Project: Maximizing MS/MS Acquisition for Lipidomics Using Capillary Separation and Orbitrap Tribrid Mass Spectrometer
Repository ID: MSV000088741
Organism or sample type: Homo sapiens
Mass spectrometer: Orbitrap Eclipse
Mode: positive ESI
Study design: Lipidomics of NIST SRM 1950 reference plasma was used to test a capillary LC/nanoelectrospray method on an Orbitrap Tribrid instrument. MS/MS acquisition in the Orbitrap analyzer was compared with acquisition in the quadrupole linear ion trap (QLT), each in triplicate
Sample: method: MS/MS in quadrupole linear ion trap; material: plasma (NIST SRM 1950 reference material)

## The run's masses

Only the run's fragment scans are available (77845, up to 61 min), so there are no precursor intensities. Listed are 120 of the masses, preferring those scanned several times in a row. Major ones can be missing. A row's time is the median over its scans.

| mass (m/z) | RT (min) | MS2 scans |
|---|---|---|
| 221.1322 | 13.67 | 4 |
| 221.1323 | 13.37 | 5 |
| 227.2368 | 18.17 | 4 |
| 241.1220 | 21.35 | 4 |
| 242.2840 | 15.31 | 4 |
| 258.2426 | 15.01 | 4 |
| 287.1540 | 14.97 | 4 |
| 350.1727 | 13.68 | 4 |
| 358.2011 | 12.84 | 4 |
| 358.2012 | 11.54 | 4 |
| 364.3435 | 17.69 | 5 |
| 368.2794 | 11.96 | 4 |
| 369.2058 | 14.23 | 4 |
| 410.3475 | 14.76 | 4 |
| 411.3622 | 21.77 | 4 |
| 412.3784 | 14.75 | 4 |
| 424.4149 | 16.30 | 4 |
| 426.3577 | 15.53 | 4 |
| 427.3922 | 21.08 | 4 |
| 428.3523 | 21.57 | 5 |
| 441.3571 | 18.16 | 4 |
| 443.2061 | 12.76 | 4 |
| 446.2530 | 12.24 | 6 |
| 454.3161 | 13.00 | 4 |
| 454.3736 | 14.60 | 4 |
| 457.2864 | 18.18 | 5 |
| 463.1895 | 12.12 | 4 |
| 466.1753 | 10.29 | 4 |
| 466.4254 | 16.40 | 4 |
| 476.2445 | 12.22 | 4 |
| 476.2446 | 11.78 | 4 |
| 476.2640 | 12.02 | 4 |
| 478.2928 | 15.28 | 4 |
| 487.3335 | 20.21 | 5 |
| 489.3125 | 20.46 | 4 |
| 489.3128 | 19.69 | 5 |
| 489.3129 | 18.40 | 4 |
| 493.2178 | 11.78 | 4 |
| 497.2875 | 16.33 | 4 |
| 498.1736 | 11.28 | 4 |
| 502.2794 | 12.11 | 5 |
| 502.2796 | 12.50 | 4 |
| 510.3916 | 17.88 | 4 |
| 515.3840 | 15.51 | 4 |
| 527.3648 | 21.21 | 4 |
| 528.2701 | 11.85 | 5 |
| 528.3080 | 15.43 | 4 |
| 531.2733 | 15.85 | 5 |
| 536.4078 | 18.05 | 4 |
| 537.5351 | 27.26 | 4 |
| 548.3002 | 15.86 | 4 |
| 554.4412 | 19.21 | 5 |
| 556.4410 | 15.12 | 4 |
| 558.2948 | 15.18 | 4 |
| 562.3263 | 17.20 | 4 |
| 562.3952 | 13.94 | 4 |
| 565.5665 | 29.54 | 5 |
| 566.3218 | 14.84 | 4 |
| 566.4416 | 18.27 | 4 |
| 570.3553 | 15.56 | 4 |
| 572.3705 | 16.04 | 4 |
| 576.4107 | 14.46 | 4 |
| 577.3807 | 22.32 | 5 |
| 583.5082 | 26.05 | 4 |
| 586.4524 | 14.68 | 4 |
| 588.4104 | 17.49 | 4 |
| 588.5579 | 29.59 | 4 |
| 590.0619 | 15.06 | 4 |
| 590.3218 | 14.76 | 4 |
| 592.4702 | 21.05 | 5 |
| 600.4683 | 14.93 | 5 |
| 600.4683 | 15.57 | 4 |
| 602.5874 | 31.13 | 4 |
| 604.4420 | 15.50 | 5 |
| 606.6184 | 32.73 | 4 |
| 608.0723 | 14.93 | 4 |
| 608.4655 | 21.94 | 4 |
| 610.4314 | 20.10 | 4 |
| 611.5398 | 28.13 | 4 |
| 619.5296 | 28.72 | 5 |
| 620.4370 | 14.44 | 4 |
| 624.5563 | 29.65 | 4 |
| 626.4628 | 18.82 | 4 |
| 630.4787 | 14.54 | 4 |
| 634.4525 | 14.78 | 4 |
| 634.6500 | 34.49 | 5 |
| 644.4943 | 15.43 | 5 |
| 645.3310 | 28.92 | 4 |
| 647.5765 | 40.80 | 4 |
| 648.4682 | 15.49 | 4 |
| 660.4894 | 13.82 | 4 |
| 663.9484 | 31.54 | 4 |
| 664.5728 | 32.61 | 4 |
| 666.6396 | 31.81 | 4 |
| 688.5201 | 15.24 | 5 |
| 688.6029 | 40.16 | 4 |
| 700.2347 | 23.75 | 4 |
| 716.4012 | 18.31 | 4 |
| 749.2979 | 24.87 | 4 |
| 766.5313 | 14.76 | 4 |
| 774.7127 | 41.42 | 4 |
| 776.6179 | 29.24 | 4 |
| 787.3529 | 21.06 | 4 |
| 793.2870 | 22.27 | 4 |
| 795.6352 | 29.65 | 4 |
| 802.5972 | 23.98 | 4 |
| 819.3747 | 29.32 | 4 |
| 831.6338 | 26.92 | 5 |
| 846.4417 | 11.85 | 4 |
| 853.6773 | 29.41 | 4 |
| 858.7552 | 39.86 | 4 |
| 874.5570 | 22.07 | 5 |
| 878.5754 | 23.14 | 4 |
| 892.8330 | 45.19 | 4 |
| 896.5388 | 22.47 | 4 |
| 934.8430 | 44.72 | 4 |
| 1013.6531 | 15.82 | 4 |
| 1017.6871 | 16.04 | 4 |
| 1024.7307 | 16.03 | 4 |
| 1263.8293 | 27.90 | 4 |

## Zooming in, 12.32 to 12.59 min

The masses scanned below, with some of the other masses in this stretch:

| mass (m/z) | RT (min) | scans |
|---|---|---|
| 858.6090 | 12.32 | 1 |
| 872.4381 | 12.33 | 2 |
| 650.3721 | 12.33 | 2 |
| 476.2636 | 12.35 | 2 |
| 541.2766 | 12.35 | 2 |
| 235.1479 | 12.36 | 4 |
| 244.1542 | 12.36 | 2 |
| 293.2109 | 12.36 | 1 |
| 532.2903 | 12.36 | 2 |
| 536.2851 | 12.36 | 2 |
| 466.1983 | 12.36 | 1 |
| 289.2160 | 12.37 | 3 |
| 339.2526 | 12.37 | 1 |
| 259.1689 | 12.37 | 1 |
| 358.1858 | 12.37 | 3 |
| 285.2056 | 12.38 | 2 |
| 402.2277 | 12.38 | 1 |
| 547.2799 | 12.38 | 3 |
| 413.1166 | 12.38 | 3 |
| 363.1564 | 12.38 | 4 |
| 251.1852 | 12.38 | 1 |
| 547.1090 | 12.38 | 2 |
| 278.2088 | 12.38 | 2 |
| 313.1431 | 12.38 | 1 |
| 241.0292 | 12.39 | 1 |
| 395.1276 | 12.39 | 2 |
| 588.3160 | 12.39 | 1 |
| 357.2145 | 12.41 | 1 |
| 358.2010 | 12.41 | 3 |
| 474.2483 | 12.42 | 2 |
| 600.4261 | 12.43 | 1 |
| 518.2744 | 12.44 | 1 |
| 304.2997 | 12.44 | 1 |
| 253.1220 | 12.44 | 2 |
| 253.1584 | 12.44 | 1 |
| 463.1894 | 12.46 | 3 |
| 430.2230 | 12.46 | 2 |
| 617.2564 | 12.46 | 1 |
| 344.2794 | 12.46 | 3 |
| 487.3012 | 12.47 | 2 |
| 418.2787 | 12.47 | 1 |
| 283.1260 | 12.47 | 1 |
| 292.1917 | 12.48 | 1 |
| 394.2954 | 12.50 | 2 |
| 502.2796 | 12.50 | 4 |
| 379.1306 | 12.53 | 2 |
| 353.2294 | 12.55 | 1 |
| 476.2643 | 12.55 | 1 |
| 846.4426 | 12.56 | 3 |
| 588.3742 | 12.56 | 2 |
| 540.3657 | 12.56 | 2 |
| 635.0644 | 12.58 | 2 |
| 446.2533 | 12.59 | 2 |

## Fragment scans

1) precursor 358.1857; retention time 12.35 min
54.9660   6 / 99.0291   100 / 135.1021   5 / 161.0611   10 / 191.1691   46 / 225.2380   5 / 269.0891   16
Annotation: Tentative composition C17H28NO7+. This scan alone may not settle the call.

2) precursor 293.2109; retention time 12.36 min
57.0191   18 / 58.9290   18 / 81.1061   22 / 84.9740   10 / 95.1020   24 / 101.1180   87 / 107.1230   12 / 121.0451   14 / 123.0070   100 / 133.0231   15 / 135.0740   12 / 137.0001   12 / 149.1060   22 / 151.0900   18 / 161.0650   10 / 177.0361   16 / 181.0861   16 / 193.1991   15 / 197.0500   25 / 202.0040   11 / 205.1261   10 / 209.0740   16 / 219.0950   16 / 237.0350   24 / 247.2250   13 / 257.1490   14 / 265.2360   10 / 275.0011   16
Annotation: Tentative composition C18H29O3+.

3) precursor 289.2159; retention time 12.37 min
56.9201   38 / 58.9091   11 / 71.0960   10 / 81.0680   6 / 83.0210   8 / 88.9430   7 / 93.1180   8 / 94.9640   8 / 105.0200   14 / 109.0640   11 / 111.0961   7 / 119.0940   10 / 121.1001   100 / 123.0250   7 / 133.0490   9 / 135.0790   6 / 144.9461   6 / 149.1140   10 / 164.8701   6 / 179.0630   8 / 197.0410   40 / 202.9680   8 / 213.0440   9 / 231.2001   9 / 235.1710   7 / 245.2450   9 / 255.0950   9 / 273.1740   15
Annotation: C19H29O2+; most likely C19H28O2 as [M+H]+. No structure assigned. Much of the strong signal is not assigned to this ion.

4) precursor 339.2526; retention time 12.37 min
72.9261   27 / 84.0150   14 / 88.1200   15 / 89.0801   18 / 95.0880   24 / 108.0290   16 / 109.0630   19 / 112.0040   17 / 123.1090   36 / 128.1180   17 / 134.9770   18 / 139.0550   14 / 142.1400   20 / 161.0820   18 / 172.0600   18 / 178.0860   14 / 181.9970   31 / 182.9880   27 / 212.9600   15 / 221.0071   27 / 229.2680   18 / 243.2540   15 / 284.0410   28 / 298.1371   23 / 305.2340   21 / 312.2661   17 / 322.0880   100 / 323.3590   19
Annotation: Not annotated.

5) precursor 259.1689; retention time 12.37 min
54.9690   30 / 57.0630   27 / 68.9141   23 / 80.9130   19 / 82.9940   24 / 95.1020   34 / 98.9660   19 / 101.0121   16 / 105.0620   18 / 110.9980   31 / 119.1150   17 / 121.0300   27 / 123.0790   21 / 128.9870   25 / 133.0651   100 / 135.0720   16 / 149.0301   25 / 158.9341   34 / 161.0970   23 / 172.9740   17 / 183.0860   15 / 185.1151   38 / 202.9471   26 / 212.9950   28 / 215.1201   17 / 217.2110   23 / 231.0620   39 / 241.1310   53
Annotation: No annotation.

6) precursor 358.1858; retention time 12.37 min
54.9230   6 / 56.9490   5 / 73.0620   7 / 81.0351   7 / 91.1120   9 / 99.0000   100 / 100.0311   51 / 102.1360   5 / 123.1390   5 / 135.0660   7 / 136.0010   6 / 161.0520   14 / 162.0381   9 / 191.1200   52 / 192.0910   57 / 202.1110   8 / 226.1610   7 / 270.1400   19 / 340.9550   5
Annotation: Composition C17H28NO7+; not identified further. This scan alone may not settle the call. Much of the strong signal is not assigned to this ion.

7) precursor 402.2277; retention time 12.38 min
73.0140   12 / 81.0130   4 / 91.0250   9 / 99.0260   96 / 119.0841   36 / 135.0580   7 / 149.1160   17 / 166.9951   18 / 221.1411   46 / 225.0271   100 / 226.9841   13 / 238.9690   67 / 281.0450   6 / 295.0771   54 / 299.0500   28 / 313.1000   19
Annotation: Reads as siloxane background ion. This scan alone may not settle the call. Estimated probability 0.93.

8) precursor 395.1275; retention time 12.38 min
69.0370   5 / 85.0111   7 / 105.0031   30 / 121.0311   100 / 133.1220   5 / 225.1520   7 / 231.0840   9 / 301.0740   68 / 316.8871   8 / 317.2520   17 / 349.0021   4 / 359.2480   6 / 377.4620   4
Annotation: Composition C26H19O4+; not identified further. This scan alone may not settle the call. Much of the strong signal is not assigned to this ion.

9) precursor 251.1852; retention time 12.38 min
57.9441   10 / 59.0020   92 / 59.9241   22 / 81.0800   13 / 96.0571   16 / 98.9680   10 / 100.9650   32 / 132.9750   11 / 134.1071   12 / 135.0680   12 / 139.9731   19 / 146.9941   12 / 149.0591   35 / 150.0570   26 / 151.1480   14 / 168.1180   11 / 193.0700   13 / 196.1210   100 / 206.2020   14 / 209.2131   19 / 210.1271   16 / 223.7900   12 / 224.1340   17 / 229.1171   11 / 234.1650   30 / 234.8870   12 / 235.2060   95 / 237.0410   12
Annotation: Unknown.

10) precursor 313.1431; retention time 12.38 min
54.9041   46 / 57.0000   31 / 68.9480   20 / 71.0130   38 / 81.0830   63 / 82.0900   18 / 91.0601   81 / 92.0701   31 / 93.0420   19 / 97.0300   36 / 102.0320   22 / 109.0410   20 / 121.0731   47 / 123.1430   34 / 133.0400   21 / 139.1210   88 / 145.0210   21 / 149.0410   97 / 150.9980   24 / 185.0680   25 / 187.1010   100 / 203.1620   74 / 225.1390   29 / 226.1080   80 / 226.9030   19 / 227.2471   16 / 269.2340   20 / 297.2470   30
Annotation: No confident match or formula.

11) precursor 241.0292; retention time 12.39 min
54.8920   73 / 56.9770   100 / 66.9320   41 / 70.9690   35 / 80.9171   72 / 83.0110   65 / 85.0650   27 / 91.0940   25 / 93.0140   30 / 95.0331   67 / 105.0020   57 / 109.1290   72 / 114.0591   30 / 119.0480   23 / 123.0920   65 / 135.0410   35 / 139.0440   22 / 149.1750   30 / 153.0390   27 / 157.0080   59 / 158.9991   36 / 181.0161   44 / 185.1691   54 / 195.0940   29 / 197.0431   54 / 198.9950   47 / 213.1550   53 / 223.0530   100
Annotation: Tentative composition C12H10NaO2S+. This ion alone may not settle the call.

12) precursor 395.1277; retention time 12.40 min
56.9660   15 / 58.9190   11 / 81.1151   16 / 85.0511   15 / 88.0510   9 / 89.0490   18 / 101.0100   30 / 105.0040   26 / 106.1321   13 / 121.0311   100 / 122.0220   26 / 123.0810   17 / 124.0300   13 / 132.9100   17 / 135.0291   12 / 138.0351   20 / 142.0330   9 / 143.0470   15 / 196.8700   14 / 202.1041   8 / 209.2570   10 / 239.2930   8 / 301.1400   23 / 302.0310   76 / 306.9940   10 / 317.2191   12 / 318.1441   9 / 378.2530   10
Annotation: Composition C26H19O4+; not identified further. This scan alone may not settle the call. Much of the strong signal is not assigned to this ion.

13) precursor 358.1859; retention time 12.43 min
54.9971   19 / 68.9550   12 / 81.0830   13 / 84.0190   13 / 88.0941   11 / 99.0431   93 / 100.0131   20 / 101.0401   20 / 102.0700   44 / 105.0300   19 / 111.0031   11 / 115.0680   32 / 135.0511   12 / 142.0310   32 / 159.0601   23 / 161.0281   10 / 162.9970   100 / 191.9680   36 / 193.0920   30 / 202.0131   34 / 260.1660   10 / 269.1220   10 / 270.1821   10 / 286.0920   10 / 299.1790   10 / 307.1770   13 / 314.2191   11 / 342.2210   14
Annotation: Tentative composition C17H28NO7+. Much of the strong signal is not assigned to this ion.

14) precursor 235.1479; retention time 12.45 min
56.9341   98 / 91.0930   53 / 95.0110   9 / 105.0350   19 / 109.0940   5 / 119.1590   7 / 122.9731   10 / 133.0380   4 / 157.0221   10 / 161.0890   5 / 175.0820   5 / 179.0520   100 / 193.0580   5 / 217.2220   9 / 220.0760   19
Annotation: Tentative composition C18H19+. This scan alone may not settle the call.

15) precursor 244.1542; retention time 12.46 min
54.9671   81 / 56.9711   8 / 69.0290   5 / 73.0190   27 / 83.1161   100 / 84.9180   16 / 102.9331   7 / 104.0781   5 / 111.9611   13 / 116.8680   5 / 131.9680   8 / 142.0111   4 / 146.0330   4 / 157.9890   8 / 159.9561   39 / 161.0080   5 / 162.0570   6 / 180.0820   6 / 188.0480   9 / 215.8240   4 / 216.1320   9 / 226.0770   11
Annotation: Tentative composition C12H22NO4+. Much of the strong signal is not assigned to this ion.

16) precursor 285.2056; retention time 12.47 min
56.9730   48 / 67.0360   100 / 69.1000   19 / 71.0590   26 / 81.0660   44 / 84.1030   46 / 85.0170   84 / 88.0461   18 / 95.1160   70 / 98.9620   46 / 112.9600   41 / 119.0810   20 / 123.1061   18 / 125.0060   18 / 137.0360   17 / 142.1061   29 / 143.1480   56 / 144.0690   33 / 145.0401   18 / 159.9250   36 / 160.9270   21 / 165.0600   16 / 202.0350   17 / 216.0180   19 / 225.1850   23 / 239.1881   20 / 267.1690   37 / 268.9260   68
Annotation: No annotation.

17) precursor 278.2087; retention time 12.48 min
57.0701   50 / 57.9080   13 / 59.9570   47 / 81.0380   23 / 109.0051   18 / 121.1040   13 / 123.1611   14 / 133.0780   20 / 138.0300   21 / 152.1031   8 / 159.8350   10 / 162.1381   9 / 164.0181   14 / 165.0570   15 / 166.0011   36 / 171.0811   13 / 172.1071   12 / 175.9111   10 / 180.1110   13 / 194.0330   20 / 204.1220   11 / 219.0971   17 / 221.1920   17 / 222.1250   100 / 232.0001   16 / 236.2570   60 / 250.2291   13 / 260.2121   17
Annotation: No confident match or formula.

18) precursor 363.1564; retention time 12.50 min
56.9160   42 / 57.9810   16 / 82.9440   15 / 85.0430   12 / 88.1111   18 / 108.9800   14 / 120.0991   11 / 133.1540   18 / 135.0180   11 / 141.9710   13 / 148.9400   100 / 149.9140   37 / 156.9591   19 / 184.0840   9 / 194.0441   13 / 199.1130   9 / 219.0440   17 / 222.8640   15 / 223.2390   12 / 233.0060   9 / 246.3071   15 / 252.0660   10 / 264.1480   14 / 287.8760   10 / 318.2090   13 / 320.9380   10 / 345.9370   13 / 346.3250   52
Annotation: Tentative composition C21H24NaO4+. This ion alone may not settle the call. Much of the strong signal is not assigned to this ion.

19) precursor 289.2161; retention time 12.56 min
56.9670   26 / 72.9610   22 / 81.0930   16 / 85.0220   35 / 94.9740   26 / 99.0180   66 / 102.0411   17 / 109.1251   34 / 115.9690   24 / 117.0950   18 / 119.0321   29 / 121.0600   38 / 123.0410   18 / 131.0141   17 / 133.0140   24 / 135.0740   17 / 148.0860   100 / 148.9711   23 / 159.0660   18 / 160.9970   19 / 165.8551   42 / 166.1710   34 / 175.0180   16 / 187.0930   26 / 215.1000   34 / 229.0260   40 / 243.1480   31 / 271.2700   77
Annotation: Tentative composition C19H29O2+. This scan alone may not settle the call. Much of the strong signal is not assigned to this ion.

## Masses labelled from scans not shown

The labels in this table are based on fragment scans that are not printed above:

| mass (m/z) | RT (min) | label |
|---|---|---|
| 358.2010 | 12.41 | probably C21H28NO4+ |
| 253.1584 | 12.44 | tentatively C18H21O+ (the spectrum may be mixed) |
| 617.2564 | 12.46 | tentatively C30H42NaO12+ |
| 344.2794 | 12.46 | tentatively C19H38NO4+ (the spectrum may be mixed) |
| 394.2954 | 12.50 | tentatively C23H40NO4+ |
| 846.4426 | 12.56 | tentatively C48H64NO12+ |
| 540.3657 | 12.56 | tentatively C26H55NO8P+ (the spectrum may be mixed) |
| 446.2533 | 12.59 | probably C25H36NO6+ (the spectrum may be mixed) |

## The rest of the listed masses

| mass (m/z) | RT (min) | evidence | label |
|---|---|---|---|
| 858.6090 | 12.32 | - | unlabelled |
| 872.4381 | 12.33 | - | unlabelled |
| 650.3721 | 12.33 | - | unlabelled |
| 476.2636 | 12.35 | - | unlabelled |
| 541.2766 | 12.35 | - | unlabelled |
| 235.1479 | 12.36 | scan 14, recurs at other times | tentatively C18H19+ (perhaps background, or a peak's tail) |
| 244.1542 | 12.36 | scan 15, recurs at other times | tentatively C12H22NO4+ (the spectrum may be mixed) (perhaps background, or a peak's tail) |
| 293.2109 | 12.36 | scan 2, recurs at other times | tentatively C18H29O3+ (perhaps background, or a peak's tail) |
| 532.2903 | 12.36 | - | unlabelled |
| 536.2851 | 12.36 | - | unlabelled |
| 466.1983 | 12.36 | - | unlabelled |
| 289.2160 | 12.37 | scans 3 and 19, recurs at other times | probably C19H28O2 [M+H]+ (the spectrum may be mixed) (perhaps background, or a peak's tail) |
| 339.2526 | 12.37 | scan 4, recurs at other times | unlabelled (perhaps background, or a peak's tail) |
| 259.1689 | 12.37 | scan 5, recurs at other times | unlabelled (perhaps background, or a peak's tail) |
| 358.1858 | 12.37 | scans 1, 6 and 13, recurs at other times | tentatively C17H28NO7+ (perhaps background, or a peak's tail) |
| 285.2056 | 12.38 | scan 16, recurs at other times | unlabelled (perhaps background, or a peak's tail) |
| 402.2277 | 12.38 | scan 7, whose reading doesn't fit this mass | unlabelled |
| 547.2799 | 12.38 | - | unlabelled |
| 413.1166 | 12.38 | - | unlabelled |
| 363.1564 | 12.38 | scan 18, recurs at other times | tentatively C21H24NaO4+ (the spectrum may be mixed) (perhaps background, or a peak's tail) |
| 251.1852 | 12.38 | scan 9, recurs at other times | unlabelled (perhaps background, or a peak's tail) |
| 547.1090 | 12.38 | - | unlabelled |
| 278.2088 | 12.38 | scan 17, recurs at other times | unlabelled (perhaps background, or a peak's tail) |
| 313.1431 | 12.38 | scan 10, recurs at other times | unlabelled (perhaps background, or a peak's tail) |
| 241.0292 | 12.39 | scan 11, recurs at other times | tentatively C12H10NaO2S+ (perhaps background, or a peak's tail) |
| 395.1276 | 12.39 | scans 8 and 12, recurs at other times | probably C26H19O4+ (the spectrum may be mixed) (perhaps background, or a peak's tail) |
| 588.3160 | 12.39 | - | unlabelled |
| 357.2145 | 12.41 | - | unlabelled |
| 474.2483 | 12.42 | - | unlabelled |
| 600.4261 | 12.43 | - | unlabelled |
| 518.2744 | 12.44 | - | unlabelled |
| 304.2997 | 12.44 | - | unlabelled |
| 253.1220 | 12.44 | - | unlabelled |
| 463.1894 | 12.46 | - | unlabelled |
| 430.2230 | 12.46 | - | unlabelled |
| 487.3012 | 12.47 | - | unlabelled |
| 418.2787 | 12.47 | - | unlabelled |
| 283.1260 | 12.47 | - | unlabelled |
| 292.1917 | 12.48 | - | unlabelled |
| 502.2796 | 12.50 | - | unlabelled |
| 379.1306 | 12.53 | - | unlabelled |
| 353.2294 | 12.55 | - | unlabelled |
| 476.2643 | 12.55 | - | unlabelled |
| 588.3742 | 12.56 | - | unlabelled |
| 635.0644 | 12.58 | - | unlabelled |